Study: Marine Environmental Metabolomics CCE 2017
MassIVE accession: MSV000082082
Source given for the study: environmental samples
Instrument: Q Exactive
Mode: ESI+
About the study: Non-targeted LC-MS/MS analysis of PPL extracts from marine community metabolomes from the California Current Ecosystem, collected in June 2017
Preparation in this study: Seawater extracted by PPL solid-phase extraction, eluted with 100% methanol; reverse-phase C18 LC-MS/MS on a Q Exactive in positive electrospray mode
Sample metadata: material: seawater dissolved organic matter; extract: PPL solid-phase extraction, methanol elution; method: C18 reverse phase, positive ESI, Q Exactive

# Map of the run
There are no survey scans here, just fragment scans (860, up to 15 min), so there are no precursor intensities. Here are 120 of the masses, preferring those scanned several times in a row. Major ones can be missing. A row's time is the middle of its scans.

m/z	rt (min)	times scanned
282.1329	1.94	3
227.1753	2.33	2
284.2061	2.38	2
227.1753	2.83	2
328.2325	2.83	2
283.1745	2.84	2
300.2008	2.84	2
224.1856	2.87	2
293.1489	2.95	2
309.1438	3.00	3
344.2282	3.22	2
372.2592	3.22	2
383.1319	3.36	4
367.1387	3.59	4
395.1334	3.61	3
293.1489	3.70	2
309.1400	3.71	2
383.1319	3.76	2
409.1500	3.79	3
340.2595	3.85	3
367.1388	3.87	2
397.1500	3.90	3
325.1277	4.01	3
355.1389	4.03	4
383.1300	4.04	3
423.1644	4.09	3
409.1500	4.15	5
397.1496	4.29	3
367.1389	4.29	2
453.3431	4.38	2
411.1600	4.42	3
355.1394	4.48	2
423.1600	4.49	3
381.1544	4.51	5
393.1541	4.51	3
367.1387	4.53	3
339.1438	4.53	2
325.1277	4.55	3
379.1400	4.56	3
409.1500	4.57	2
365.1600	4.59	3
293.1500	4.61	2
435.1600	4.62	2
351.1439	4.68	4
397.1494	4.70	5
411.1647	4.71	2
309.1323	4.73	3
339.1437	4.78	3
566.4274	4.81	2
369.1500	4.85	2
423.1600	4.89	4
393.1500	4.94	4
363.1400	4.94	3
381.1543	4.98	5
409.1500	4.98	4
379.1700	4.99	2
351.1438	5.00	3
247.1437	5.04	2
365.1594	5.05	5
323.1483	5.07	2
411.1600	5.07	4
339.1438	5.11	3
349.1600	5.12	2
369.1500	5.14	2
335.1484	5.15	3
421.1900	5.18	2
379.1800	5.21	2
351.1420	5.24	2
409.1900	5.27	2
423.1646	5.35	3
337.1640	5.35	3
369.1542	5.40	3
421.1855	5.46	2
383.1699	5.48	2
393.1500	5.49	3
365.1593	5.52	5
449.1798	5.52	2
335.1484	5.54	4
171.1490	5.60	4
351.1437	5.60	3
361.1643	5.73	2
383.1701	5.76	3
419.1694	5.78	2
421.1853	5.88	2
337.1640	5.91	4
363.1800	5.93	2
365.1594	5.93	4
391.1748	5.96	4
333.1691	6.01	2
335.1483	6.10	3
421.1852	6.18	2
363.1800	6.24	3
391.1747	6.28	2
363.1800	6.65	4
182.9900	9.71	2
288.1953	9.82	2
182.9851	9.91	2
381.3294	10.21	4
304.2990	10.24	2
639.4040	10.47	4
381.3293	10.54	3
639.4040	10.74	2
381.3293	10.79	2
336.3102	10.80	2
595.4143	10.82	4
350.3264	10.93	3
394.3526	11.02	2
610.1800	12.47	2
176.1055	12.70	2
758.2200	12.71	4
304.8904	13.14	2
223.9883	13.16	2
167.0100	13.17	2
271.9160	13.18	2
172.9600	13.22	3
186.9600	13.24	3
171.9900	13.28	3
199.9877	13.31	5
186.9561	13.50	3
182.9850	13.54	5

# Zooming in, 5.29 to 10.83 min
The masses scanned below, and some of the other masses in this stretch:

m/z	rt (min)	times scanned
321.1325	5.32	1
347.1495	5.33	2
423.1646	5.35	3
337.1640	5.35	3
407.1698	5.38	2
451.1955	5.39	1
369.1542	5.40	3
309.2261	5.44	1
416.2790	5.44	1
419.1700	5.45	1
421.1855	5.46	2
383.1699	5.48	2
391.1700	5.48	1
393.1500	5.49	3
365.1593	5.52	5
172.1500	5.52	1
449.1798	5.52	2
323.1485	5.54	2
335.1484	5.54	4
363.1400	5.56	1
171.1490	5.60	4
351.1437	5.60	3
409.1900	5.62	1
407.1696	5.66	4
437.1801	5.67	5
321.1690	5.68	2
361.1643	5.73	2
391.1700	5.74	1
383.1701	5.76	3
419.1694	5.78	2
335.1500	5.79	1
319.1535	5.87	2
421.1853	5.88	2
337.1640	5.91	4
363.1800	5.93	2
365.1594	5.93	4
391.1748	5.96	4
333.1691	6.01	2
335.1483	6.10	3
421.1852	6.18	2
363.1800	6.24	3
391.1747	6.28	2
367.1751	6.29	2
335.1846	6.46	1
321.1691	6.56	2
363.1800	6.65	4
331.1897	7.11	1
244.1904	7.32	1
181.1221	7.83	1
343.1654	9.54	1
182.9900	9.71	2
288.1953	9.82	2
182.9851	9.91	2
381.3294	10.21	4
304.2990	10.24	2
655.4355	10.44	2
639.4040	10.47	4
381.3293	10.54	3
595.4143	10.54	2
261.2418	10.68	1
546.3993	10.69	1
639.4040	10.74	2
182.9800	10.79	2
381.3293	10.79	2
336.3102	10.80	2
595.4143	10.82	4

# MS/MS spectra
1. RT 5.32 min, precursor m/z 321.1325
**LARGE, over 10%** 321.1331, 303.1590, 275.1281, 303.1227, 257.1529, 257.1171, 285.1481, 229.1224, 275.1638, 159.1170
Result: Ion C17H21O6+, likely [M+H]+ of C17H20O6; structure open. (p = 0.89).
Peaks: 321.1331 C17H21O6+ precursor; 303.1227 C17H19O5+ (H2O lost); 275.1281 C16H19O4+ (CH2O2 lost); 257.1171 C16H17O3+ (CH2O2 + H2O lost); 229.1224 C15H17O2+ (C2H4O4 lost); 159.1170 C12H15+

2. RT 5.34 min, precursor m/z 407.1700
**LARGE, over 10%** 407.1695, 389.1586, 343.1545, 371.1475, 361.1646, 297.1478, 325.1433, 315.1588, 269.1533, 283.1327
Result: Ion C21H27O8+, likely [M+H]+ of C21H26O8; structure open. (p = 0.85).
Peaks: 407.1695 C21H27O8+ precursor; 389.1586 C21H25O7+ (H2O lost); 361.1646 C20H25O6+ (CH2O2 lost); 343.1545 C20H23O5+ (CH2O2 + H2O lost); 325.1433 C20H21O4+; 315.1588 C19H23O4+ (C2H4O4 lost); 297.1478 C19H21O3+; 283.1327 C18H19O3+; 269.1533 C18H21O2+

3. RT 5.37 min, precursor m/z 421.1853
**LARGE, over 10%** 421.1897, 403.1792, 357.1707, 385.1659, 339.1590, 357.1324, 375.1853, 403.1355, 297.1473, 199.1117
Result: Precursor loses CH2O2 + H2O to 357.1707.

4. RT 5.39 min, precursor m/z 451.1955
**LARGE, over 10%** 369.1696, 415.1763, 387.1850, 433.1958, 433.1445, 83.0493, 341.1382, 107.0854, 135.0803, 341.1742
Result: Tentative composition C23H31O9+. A better scan would help confirm this. (p = 0.75).
Peaks: 415.1763 C23H27O7+ (2 H2O lost); 369.1696 C22H25O5+; 341.1742 C21H25O4+; 341.1382 C20H21O5+; 135.0803 C9H11O+; 107.0854 C8H11+; 83.0493 C5H7O+

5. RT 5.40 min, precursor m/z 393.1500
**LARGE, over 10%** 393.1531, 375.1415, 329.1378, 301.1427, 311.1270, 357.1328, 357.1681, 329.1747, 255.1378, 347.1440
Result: Probably not a sample metabolite as such: calcium adduct ion, CaC15H31NO6S+. (p = 0.52)

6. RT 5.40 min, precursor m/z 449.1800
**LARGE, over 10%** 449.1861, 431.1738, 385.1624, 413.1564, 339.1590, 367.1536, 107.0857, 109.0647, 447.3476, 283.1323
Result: Small ions: 109.0647 C7H9O+, 107.0857 C8H11+.

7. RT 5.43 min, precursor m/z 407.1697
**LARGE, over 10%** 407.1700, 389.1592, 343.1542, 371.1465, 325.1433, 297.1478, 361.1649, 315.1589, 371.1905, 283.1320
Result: Ion C21H27O8+, likely [M+H]+ of C21H26O8; structure open. (p = 0.84).
Peaks: 407.1700 C21H27O8+ precursor; 389.1592 C21H25O7+ (H2O lost); 361.1649 C20H25O6+ (CH2O2 lost); 343.1542 C20H23O5+ (CH2O2 + H2O lost); 325.1433 C20H21O4+; 315.1589 C19H23O4+ (C2H4O4 lost); 297.1478 C19H21O3+; 283.1320 C18H19O3+

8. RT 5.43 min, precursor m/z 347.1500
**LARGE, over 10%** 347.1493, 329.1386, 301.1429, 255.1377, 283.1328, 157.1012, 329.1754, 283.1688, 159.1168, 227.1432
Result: Ion C19H23O6+, likely [M+H]+ of C19H22O6; structure open. (p = 0.78).
Chance of each structure for C19H22O6 [M+H]+: 0.09 Gibberellic acid, C=C1CC23CC1(O)CCC2C12C=CC(O)C(C)(C(=O)O1)C2C3C(=O)O; 0.06 Ponalactone A, CC(C)C1OC(=O)C=C2C1=CC1OC(=O)C3(C)C(O)C4OC4C2(C)C13; 0.85 not listed
Peaks: 347.1493 C19H23O6+ precursor; 329.1386 C19H21O5+ (H2O lost); 301.1429 C18H21O4+ (CH2O2 lost); 283.1328 C18H19O3+ (CH2O2 + H2O lost); 255.1377 C17H19O2+ (C2H4O4 lost); 227.1432 C16H19O+; 159.1168 C12H15+; 157.1012 C12H13+

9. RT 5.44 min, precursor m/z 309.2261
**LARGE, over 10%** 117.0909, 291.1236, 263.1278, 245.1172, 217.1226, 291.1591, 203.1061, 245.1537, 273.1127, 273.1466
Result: Ion C15H33O6+, likely [M+H]+ of C15H32O6; structure open. Some main peaks are unassigned, so the spectrum may be mixed.

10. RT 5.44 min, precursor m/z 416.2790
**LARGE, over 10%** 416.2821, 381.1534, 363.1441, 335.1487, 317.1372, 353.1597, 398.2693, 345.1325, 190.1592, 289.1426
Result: Tentative composition C25H38NO4+.

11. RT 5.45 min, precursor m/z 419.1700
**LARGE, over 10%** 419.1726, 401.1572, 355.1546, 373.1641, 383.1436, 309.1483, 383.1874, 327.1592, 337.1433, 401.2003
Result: Tentative composition C22H27O8+. (p = 0.73).
Peaks: 419.1726 C22H27O8+ precursor; 373.1641 C21H25O6+ (CH2O2 lost); 355.1546 C21H23O5+ (CH2O2 + H2O lost); 337.1433 C21H21O4+; 327.1592 C20H23O4+ (C2H4O4 lost); 309.1483 C20H21O3+

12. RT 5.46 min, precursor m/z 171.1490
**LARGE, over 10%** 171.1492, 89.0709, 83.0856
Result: Ion C9H19N2O+, likely [M+H]+ of C9H18N2O; structure open. (p = 0.93).
Chance of each structure for C9H18N2O [M+H]+: 0.08 2-amino-N-cyclohexylpropanamide, CC(N)C(=O)NC1CCCCC1; 0.04 2-(methylamino)-N-(1-methylcyclopentyl)acetamide, CNCC(=O)NC1(C)CCCC1; 0.04 1-Cyclohexyl-3-ethylurea, CCNC(=O)NC1CCCCC1; 0.84 not listed
Peaks: 171.1492 C9H19N2O+ precursor; 89.0709 C3H9N2O+ (C6H10 lost); 83.0856 C6H11+ (C3H8N2O lost)

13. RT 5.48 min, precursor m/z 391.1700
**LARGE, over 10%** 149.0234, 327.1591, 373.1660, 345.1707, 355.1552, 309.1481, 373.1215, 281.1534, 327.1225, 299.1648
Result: Probably not a sample metabolite as such: calcium adduct ion, CaC16H33NO5S+. (p = 0.53)

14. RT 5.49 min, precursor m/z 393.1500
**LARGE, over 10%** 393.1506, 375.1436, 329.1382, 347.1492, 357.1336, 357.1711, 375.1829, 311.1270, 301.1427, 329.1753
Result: Probably not a sample metabolite as such: calcium adduct ion, CaC15H31NO6S+. (p = 0.52)

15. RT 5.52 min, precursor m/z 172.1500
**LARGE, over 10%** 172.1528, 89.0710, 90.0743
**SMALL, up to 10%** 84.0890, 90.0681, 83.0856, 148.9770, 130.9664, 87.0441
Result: Unknown.

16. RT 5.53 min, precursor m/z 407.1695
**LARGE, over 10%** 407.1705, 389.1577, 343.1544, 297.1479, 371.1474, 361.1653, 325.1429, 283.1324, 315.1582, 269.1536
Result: Ion C21H27O8+, likely [M+H]+ of C21H26O8; structure open. (p = 0.84).
Peaks: 407.1705 C21H27O8+ precursor; 361.1653 C20H25O6+ (CH2O2 lost); 343.1544 C20H23O5+ (CH2O2 + H2O lost); 325.1429 C20H21O4+; 315.1582 C19H23O4+ (C2H4O4 lost); 297.1479 C19H21O3+; 283.1324 C18H19O3+; 269.1536 C18H21O2+

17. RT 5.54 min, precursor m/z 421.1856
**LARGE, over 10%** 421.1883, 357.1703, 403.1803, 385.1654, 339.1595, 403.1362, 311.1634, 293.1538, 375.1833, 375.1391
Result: Ion C22H29O8+, likely [M+H]+ of C22H28O8; structure open. (p = 0.89).
Peaks: 421.1883 C22H29O8+ precursor; 385.1654 C22H25O6+ (2 H2O lost); 357.1703 C21H25O5+ (CH2O2 + H2O lost); 339.1595 C21H23O4+; 311.1634 C20H23O3+; 293.1538 C20H21O2+

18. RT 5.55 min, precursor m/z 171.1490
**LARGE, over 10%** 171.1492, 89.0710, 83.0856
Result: Ion C9H19N2O+, likely [M+H]+ of C9H18N2O; structure open. (p = 0.93).
Chance of each structure for C9H18N2O [M+H]+: 0.08 2-amino-N-cyclohexylpropanamide, CC(N)C(=O)NC1CCCCC1; 0.04 2-(methylamino)-N-(1-methylcyclopentyl)acetamide, CNCC(=O)NC1(C)CCCC1; 0.04 1-Cyclohexyl-3-ethylurea, CCNC(=O)NC1CCCCC1; 0.84 not listed
Peaks: 171.1492 C9H19N2O+ precursor; 89.0710 C3H9N2O+ (C6H10 lost); 83.0856 C6H11+ (C3H8N2O lost)

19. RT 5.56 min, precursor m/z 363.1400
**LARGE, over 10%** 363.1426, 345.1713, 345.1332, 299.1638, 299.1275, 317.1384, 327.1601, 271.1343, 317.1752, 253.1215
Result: No annotation.

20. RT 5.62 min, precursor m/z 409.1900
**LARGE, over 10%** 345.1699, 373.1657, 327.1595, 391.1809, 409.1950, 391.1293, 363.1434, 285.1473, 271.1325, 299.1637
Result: Probably not a sample metabolite as such: calcium adduct ion, CaC17H36NO5Cl+. (p = 0.65)

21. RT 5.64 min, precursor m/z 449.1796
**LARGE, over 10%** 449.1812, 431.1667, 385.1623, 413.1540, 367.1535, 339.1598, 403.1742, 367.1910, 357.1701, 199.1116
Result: Tentative composition C23H29O9+. (p = 0.62).
Peaks: 449.1812 C23H29O9+ precursor; 403.1742 C22H27O7+ (CH2O2 lost); 367.1535 C22H23O5+; 357.1701 C21H25O5+ (C2H4O4 lost); 339.1598 C21H23O4+; 199.1116 C14H15O+

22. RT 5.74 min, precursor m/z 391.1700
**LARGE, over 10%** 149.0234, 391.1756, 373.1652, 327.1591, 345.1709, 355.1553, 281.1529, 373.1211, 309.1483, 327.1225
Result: Probably not a sample metabolite as such: calcium adduct ion, CaC16H33NO5S+. (p = 0.53)

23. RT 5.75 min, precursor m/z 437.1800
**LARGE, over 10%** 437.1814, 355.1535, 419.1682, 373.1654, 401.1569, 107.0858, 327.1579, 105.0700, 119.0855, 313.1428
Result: Ion C22H29O9+, likely [M+H]+ of C22H28O9; structure open. (p = 0.90). Likely class: Prenol lipids.
Peaks: 437.1814 C22H29O9+ precursor; 373.1654 C21H25O6+ (CH2O2 + H2O lost); 355.1535 C21H23O5+; 327.1579 C20H23O4+; 313.1428 C19H21O4+; 119.0855 C9H11+; 107.0858 C8H11+; 105.0700 C8H9+

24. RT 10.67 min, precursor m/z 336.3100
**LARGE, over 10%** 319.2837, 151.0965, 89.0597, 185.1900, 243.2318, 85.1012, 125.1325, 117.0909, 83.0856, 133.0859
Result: [M+NH4]+ of C18H38O4; a weak lead is 2-[2-[2-(6-methylundecoxy)ethoxy]ethoxy]ethanol, CCCCCC(C)CCCCCOCCOCCOCCO or something close to it. (p = 0.51). Likely class: Organooxygen compounds.
Peaks: 319.2837 C18H39O4+ (NH3 lost); 243.2318 C15H31O2+; 151.0965 C6H15O4+; 125.1325 C9H17+; 117.0909 C6H13O2+; 85.1012 C6H13+; 83.0856 C6H11+

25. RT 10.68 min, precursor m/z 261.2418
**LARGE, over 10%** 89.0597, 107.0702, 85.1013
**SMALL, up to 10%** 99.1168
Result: Likely 2-(2-undecoxyethoxy)ethanol, CCCCCCCCCCCOCCOCCO or a close isomer (C15H32O3, [M+H]+). (p = 0.72). Likely class: Organooxygen compounds.
Peaks: 107.0702 C4H11O3+; 85.1013 C6H13+

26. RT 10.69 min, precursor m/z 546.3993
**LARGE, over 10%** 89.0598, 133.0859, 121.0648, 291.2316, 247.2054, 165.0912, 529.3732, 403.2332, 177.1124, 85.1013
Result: [M+NH4]+ of C29H52O8; a weak lead is CCCCCCCCCc1ccc(OCCOCCOCCOCCOCCOCCOCCO)cc1 or something close to it. (p = 0.52).
Chance of each structure for C29H52O8 [M+NH4]+: 0.22 CCCCCCCCCc1ccc(OCCOCCOCCOCCOCCOCCOCCO)cc1; 0.18 CCCCCCC(C)(C)c1ccc(OCCOCCOCCOCCOCCOCCOCCO)cc1; 0.60 not listed
Peaks: 529.3732 C29H53O8+ (NH3 lost); 403.2332 C20H35O8+; 291.2316 C19H31O2+; 247.2054 C17H27O+; 165.0912 C10H13O2+; 121.0648 C8H9O+; 85.1013 C6H13+

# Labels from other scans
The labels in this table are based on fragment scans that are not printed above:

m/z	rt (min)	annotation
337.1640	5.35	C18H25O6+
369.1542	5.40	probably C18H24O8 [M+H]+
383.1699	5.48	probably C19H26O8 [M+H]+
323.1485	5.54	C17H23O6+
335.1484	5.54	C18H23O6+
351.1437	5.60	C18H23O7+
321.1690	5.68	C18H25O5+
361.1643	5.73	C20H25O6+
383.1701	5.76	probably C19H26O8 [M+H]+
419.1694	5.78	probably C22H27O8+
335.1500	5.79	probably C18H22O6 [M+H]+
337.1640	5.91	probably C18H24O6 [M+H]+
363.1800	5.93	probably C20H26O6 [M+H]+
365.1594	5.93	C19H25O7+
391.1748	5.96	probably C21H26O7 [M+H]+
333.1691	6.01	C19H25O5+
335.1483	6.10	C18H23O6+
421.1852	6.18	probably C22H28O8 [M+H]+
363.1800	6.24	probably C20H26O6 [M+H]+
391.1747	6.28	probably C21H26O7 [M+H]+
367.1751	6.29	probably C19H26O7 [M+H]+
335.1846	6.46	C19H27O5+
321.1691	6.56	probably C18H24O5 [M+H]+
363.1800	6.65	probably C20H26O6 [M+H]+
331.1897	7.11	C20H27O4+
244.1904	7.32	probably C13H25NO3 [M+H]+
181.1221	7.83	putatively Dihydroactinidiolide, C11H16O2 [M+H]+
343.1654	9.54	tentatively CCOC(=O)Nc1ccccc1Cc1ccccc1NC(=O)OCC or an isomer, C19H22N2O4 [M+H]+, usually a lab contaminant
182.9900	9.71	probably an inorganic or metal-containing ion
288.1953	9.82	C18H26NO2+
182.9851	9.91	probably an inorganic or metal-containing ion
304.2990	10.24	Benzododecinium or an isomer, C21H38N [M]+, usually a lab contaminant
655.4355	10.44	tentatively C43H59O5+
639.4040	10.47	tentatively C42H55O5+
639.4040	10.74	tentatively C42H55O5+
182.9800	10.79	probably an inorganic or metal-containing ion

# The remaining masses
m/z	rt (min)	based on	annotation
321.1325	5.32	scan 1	probably C17H20O6 [M+H]+
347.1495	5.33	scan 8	probably C19H22O6 [M+H]+
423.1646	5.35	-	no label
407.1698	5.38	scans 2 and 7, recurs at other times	probably C21H26O8 [M+H]+ (perhaps background, or a peak's tail)
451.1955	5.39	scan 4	tentatively C23H31O9+
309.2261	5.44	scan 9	probably C15H32O6 [M+H]+ (the spectrum may be mixed)
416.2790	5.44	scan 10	tentatively C25H38NO4+
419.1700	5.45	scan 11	tentatively C22H27O8+
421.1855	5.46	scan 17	probably C22H28O8 [M+H]+
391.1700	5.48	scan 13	probably a calcium adduct ion
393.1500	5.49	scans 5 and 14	probably a calcium adduct ion
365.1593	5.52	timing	probably [M+H-H2O]+ of the molecule that gives 383.1699 (C19H26O8)
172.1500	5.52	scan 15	no label
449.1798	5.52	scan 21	tentatively C23H29O9+
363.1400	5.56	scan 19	no label
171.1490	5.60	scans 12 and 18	probably C9H18N2O [M+H]+
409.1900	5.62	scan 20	probably a calcium adduct ion
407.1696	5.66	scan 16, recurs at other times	probably C21H26O8 [M+H]+ (perhaps background, or a peak's tail)
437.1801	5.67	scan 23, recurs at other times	probably C22H28O9 [M+H]+ (perhaps background, or a peak's tail)
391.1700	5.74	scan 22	probably a calcium adduct ion
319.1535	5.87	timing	probably [M+H-H2O]+ of the molecule that gives 337.1640 (C18H24O6)
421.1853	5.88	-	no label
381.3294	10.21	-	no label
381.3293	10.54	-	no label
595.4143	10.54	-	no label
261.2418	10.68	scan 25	likely 2-(2-undecoxyethoxy)ethanol or an isomer, C15H32O3 [M+H]+, usually a lab contaminant
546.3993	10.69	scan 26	tentatively CCCCCCCCCc1ccc(OCCOCCOCCOCCOCCOCCOCCO)cc1 or an isomer, C29H52O8 [M+NH4]+, usually a lab contaminant
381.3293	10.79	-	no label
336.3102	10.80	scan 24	tentatively 2-[2-[2-(6-methylundecoxy)ethoxy]ethoxy]ethanol or an isomer, C18H38O4 [M+NH4]+, usually a lab contaminant
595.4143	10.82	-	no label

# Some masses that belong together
- At 5.48 min, 2 masses probably come from one molecule, C19H26O8: 383.1699 [M+H]+ and 365.1593 [M+H-H2O]+.
- At 5.91 min, 2 masses probably come from one molecule, C18H24O6: 337.1640 [M+H]+ and 319.1535 [M+H-H2O]+.